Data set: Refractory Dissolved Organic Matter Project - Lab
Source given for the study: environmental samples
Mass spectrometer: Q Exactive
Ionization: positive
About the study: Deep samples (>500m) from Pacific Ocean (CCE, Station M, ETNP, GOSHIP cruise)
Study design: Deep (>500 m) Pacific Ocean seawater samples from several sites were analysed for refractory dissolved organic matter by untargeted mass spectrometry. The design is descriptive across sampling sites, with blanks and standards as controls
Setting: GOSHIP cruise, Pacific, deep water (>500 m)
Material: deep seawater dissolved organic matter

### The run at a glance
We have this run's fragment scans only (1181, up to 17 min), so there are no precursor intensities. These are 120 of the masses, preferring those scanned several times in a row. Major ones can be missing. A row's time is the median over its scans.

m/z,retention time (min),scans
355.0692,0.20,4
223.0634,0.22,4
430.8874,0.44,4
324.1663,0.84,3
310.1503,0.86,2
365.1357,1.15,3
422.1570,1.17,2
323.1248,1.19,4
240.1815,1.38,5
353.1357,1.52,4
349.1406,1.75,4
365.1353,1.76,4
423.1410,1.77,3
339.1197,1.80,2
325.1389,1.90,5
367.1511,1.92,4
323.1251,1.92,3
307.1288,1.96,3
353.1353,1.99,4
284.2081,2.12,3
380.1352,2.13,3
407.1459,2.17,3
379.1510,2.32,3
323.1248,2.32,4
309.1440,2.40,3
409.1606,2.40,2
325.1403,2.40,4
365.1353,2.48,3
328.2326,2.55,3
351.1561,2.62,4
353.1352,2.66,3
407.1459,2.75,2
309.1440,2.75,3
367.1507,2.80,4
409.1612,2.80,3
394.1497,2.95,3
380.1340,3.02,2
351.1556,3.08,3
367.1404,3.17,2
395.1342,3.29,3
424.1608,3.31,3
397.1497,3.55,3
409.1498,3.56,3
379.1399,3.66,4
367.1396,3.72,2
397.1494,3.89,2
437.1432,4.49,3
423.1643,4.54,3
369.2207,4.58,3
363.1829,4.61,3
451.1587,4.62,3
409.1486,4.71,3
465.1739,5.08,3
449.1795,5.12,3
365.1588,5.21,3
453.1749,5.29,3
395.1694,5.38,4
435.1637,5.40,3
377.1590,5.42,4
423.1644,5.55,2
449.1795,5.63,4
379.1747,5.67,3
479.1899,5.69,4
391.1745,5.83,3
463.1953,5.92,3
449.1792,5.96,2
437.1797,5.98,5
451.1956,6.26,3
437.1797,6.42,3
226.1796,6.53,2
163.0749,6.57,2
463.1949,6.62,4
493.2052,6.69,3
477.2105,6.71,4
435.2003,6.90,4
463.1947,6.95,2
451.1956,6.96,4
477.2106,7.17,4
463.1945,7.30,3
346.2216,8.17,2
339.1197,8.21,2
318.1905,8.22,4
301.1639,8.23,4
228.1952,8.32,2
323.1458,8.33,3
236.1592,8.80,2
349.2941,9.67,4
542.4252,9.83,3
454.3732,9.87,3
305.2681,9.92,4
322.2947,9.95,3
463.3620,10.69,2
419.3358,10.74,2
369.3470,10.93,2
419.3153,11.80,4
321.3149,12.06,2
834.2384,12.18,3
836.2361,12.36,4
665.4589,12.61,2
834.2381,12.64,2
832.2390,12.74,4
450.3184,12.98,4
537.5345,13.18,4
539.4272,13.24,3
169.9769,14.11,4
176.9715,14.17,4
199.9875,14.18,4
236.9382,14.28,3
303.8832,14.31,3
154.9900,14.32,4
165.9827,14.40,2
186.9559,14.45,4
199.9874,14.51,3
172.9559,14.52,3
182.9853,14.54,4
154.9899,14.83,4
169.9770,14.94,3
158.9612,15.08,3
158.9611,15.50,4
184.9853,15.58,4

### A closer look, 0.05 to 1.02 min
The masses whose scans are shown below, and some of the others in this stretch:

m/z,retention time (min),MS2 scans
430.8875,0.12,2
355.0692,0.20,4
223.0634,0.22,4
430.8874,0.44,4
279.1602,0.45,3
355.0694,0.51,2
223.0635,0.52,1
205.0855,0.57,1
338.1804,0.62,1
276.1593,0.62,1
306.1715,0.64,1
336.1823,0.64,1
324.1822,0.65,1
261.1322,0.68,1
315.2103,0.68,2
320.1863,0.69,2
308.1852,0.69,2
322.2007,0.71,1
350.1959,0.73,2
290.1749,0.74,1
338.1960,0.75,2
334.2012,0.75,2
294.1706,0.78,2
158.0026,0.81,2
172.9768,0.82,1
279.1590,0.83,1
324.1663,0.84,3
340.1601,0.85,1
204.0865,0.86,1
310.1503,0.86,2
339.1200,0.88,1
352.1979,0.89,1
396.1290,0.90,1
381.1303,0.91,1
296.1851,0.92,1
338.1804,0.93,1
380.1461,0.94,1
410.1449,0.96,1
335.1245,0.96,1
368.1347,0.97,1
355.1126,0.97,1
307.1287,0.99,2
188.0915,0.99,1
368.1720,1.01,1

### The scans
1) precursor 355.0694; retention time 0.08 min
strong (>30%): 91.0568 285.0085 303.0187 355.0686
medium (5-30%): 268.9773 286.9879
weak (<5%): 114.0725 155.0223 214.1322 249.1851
Reads as siloxane background ion. This scan alone may not settle the call.

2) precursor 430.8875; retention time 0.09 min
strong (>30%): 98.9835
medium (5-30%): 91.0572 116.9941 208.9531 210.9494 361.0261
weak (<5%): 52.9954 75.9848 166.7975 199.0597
Reads as inorganic or metal-containing ion.

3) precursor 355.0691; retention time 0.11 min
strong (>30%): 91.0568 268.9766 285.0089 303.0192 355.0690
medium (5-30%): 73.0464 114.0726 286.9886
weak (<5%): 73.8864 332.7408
Reads as siloxane background ion. This scan alone may not settle the call.

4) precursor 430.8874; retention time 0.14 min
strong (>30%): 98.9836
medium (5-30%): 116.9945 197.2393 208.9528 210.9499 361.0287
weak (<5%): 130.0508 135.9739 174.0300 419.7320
Reads as inorganic or metal-containing ion.

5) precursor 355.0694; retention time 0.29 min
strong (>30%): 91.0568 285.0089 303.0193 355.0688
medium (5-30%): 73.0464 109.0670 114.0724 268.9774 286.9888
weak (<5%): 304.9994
Reads as siloxane background ion. This scan alone may not settle the call.

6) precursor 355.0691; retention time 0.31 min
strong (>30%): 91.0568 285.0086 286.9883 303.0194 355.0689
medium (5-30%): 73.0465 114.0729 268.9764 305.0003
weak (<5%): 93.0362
Reads as siloxane background ion. This scan alone may not settle the call.

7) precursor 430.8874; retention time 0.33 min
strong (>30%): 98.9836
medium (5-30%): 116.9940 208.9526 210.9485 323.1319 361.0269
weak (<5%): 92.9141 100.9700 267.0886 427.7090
Reads as inorganic or metal-containing ion.

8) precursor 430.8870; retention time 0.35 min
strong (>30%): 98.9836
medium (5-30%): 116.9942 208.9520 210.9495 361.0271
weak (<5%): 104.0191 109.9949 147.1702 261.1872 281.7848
Reads as inorganic or metal-containing ion.

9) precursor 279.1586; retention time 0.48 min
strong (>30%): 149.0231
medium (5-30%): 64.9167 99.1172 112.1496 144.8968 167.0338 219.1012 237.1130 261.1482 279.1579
Likely formula C16H22O4 ([M+H]+, ion C16H23O4+).

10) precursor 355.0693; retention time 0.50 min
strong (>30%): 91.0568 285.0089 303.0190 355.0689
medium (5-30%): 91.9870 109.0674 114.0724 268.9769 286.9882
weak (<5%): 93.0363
Reads as siloxane background ion. This scan alone may not settle the call.

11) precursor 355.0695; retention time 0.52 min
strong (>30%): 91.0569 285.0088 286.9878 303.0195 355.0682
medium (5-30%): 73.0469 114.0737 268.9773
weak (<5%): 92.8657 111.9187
Reads as siloxane background ion. This scan alone may not settle the call.

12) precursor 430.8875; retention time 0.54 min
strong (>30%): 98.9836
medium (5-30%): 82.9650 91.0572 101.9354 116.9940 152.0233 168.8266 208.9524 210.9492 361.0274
Reads as inorganic or metal-containing ion.

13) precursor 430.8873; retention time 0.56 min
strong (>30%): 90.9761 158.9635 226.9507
Likely salt cluster ion: C3H6O11S2F3Na4+.

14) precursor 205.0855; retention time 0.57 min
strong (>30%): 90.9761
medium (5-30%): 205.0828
Composition C12H13O3+; not identified further. This scan alone may not settle the call. Some main peaks are unassigned, so the spectrum may be mixed.

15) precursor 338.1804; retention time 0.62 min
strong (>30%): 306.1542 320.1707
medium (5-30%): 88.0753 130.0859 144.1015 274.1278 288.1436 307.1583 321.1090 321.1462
Likely formula C14H27NO8 ([M+H]+, ion C14H28NO8+).
Assigned peaks: 88.0753 C4H10NO+; 130.0859 C6H12NO2+; 144.1015 C7H14NO2+; 274.1278 C12H20NO6+; 288.1436 C13H22NO6+; 306.1542 C13H24NO7+

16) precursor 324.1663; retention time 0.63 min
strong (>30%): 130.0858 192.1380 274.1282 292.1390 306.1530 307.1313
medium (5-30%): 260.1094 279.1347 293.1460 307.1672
Tentative composition C13H26NO8+. This scan alone may not settle the call.
Assigned peaks: 130.0858 C6H12NO2+; 192.1380 C12H18NO+; 274.1282 C12H20NO6+; 292.1390 C12H22NO7+; 306.1530 C13H24NO7+

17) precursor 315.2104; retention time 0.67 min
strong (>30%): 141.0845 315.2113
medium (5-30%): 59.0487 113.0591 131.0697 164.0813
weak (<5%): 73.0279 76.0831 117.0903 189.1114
Fragments with one fitting formula: 117.0903 C6H13O2+, 113.0591 C6H9O2+, 73.0279 C3H5O2+, 59.0487 C3H7O+.

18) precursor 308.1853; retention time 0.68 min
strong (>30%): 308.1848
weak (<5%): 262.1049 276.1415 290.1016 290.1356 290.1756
Tentative composition C17H26NO4+. This scan alone may not settle the call.

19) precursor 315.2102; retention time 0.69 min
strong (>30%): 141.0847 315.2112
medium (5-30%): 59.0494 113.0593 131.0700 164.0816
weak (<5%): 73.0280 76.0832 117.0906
Fragments with one fitting formula: 117.0906 C6H13O2+, 113.0593 C6H9O2+, 73.0280 C3H5O2+, 59.0494 C3H7O+.

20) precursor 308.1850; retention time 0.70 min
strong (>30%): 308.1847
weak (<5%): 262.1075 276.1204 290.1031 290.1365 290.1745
Tentative composition C17H26NO4+. This scan alone may not settle the call.

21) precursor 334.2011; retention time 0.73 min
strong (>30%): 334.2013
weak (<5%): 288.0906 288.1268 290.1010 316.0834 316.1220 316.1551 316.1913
Tentative composition C19H28NO4+.

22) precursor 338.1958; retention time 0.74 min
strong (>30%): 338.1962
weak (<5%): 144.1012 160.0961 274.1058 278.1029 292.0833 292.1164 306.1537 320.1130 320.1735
Tentative composition C18H28NO5+. This ion alone may not settle the call.

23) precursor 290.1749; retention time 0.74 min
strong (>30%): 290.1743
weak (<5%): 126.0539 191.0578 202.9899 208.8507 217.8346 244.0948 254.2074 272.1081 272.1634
Tentative composition C17H24NO3+.

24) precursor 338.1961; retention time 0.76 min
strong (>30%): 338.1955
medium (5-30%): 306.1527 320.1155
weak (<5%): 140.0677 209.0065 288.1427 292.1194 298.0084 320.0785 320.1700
Tentative composition C18H28NO5+. This ion alone may not settle the call.

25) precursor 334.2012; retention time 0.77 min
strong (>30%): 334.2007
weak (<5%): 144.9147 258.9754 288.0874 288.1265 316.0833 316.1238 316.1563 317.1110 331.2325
Tentative composition C19H28NO4+. This scan alone may not settle the call.

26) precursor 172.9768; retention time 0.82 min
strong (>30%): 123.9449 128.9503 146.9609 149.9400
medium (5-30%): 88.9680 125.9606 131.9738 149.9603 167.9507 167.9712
Reads as inorganic or metal-containing ion.

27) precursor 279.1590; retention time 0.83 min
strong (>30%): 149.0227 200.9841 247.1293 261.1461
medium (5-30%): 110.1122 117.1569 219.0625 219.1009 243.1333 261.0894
Composition C16H23O4+; not identified further.

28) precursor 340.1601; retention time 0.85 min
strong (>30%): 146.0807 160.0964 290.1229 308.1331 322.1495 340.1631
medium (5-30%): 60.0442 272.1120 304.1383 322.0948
Formula candidates: C13H26NO9+, score 0.84. If C13H26NO9+: peaks explained: 322.1495 C13H24NO8+, 308.1331 C12H22NO8+, 304.1383 C13H22NO7+, 290.1229 C12H20NO7+, 272.1120 C12H18NO6+, 160.0964 C7H14NO3+, 146.0807 C6H12NO3+, 60.0442 C2H6NO+. Losses from the precursor: H2O to 322.1495, CH4O to 308.1331, 2 H2O to 304.1383, C6H12O6 to 160.0964.

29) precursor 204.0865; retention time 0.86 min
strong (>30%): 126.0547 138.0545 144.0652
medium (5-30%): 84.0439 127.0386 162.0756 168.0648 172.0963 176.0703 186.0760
Losses from the precursor: H2O to 186.0760, 2 H2O to 168.0648, C2H2O to 162.0756, C2H4O2 to 144.0652. Fragments with one fitting formula: 172.0963 C8H14NO3+, 162.0756 C6H12NO4+, 144.0652 C6H10NO3+, 138.0545 C7H8NO2+, 127.0386 C6H7O3+, 126.0547 C6H8NO2+, 84.0439 C4H6NO+. Possible markers: 84.0439 (glutamate or glutamine fragment).

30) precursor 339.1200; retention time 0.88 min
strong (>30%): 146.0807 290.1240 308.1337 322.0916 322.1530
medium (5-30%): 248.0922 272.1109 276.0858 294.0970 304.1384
Losses from the precursor: NH3 to 322.0916, CH3NO to 294.0970. Fragments with one fitting formula: 146.0807 C6H12NO3+.

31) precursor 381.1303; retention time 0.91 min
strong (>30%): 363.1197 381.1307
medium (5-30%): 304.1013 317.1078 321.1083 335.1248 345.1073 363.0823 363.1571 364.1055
Reads as metal adduct ion.

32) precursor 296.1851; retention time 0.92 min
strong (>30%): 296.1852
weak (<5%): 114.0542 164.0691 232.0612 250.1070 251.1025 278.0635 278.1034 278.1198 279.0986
Likely formula C16H25NO4 ([M+H]+, ion C16H26NO4+).

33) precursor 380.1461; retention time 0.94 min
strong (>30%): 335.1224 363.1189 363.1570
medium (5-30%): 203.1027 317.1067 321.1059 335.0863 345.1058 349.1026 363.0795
Losses from the precursor: NH3 to 363.1189, CH5N to 349.1026.

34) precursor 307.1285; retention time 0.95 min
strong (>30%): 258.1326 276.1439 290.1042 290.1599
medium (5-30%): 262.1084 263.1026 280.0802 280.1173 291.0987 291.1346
Composition C15H19N2O5+; not identified further. This scan alone may not settle the call. Some main peaks are unassigned, so the spectrum may be mixed.

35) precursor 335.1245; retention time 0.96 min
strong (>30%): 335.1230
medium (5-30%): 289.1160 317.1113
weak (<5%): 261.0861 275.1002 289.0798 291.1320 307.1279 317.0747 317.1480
Losses from the precursor: CO to 307.1279.

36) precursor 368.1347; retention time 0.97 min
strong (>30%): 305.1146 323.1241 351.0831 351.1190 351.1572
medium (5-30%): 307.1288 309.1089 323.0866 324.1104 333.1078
Reads as metal adduct ion.

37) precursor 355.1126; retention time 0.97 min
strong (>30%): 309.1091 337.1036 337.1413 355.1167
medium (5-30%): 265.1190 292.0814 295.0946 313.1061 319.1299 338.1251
Composition C15H19N2O8+; not identified further. This scan alone may not settle the call.

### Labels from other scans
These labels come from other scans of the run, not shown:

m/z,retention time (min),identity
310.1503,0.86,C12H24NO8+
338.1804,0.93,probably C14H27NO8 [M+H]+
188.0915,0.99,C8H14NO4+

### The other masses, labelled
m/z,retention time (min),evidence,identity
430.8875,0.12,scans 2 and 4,probably an inorganic or metal-containing ion
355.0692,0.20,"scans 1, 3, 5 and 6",probably a siloxane background ion
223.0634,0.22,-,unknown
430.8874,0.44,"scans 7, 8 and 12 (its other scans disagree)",probably an inorganic or metal-containing ion
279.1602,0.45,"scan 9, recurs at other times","probably C16H22O4 [M+H]+ (perhaps background, or a peak's tail)"
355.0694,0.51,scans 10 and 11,probably a siloxane background ion
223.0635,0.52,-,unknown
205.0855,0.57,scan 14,probably C12H13O3+ (the spectrum may be mixed)
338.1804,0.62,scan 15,probably C14H27NO8 [M+H]+
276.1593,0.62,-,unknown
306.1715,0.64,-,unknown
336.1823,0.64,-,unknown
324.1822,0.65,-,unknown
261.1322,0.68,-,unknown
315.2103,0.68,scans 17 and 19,unknown
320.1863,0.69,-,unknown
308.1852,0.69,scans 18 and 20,tentatively C17H26NO4+
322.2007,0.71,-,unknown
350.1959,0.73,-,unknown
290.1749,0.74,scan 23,tentatively C17H24NO3+
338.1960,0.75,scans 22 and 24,tentatively C18H28NO5+
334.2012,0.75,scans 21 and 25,tentatively C19H28NO4+
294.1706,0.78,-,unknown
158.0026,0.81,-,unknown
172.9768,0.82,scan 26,probably an inorganic or metal-containing ion
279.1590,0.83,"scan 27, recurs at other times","probably C16H23O4+ (perhaps background, or a peak's tail)"
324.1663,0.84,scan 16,tentatively C13H26NO8+
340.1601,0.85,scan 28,unknown
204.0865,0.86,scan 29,unknown
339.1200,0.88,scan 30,unknown
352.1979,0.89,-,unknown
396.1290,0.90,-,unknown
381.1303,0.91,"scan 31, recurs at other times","probably a metal adduct ion (perhaps background, or a peak's tail)"
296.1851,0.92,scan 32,probably C16H25NO4 [M+H]+
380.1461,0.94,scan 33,unknown
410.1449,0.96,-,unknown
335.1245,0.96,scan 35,unknown
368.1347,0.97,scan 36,probably a metal adduct ion
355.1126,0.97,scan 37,probably C15H19N2O8+
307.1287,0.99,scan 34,probably C15H19N2O5+ (the spectrum may be mixed)
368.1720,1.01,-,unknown